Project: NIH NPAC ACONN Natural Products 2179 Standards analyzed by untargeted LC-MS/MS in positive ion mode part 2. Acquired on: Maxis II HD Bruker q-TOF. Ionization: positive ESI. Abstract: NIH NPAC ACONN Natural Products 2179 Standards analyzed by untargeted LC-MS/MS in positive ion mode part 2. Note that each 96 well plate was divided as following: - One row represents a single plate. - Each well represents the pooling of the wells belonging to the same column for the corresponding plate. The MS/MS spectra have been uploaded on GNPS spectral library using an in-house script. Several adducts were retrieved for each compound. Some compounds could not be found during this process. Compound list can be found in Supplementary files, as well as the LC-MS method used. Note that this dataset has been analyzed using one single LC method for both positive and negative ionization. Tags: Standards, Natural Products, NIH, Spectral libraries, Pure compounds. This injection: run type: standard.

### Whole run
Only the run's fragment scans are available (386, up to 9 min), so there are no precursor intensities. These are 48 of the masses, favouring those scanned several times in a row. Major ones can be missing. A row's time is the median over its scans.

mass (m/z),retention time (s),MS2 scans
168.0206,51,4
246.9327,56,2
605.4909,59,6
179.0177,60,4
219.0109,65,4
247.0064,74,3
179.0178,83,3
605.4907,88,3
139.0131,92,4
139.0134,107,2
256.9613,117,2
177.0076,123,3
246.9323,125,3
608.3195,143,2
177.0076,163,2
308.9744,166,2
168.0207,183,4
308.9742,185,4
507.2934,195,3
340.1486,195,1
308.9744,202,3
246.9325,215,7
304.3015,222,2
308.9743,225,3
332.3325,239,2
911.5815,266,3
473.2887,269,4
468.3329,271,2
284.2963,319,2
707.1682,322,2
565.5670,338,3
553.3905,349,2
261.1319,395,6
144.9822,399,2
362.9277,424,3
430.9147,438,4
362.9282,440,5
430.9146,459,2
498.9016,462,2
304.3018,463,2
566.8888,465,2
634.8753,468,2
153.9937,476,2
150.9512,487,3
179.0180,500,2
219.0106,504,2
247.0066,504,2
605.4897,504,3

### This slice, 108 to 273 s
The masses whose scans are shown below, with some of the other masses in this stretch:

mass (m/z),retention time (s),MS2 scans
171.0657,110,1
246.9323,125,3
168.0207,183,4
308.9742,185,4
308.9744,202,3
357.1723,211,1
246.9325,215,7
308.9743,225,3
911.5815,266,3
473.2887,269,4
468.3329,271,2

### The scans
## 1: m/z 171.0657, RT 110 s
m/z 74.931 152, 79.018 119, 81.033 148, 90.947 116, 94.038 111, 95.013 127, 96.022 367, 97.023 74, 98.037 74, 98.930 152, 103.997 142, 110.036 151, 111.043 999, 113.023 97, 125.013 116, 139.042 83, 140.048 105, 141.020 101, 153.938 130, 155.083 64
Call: Composition C8H11O4+; not identified further.
Chance of each structure for C8H10O4 [M+H]+:
  0.13 4,5-dimethoxybenzene-1,3-diol, COc1cc(O)cc(O)c1OC
  0.05 COc1cc(O)cc(OC)c1O
  0.03 Kojic acid dimethyl ether, COCc1cc(=O)c(OC)co1
  0.79 not listed

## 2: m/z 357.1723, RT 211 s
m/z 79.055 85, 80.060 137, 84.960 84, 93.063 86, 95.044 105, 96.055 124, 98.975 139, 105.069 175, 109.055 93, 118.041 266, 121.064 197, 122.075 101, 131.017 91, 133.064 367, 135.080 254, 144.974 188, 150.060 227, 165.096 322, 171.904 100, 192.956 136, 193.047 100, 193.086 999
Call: Composition C21H25O5+; not identified further.

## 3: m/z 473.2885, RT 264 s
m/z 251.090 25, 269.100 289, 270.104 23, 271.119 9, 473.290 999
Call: C26H42NaO6+; most likely C26H42O6 as [M+Na]+. No structure assigned.

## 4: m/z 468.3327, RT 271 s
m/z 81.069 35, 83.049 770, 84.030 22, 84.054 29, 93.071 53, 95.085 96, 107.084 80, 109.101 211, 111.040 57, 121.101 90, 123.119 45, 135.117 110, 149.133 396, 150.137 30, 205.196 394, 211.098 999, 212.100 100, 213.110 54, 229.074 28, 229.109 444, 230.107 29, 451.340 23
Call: Elutes with scan 3, and the two masses fit one molecule, C26H42O6, as [M+Na]+ there and [M+NH4]+ here. That would make the ion C26H46NO6+.
Chance of each structure for C26H42O6 [M+NH4]+:
  0.15 C=C1CCCC2(C)CCC(C(C)(C)OC3OC(C)C(O)C(O)C3OC(=O)C(C)=CC)CC12
  0.85 not listed

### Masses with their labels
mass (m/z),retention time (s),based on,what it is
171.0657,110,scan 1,C8H11O4+
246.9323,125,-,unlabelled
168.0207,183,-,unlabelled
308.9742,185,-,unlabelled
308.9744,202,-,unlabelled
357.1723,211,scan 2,C21H25O5+
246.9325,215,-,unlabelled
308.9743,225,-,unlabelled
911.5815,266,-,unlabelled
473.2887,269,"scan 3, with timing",probably [M+Na]+ of the molecule that gives 468.3329 (C26H42O6)
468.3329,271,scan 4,probably C26H42O6 [M+NH4]+

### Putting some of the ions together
- At 271 s, 2 masses probably come from one molecule, C26H42O6: 468.3329 [M+NH4]+ and 473.2887 [M+Na]+.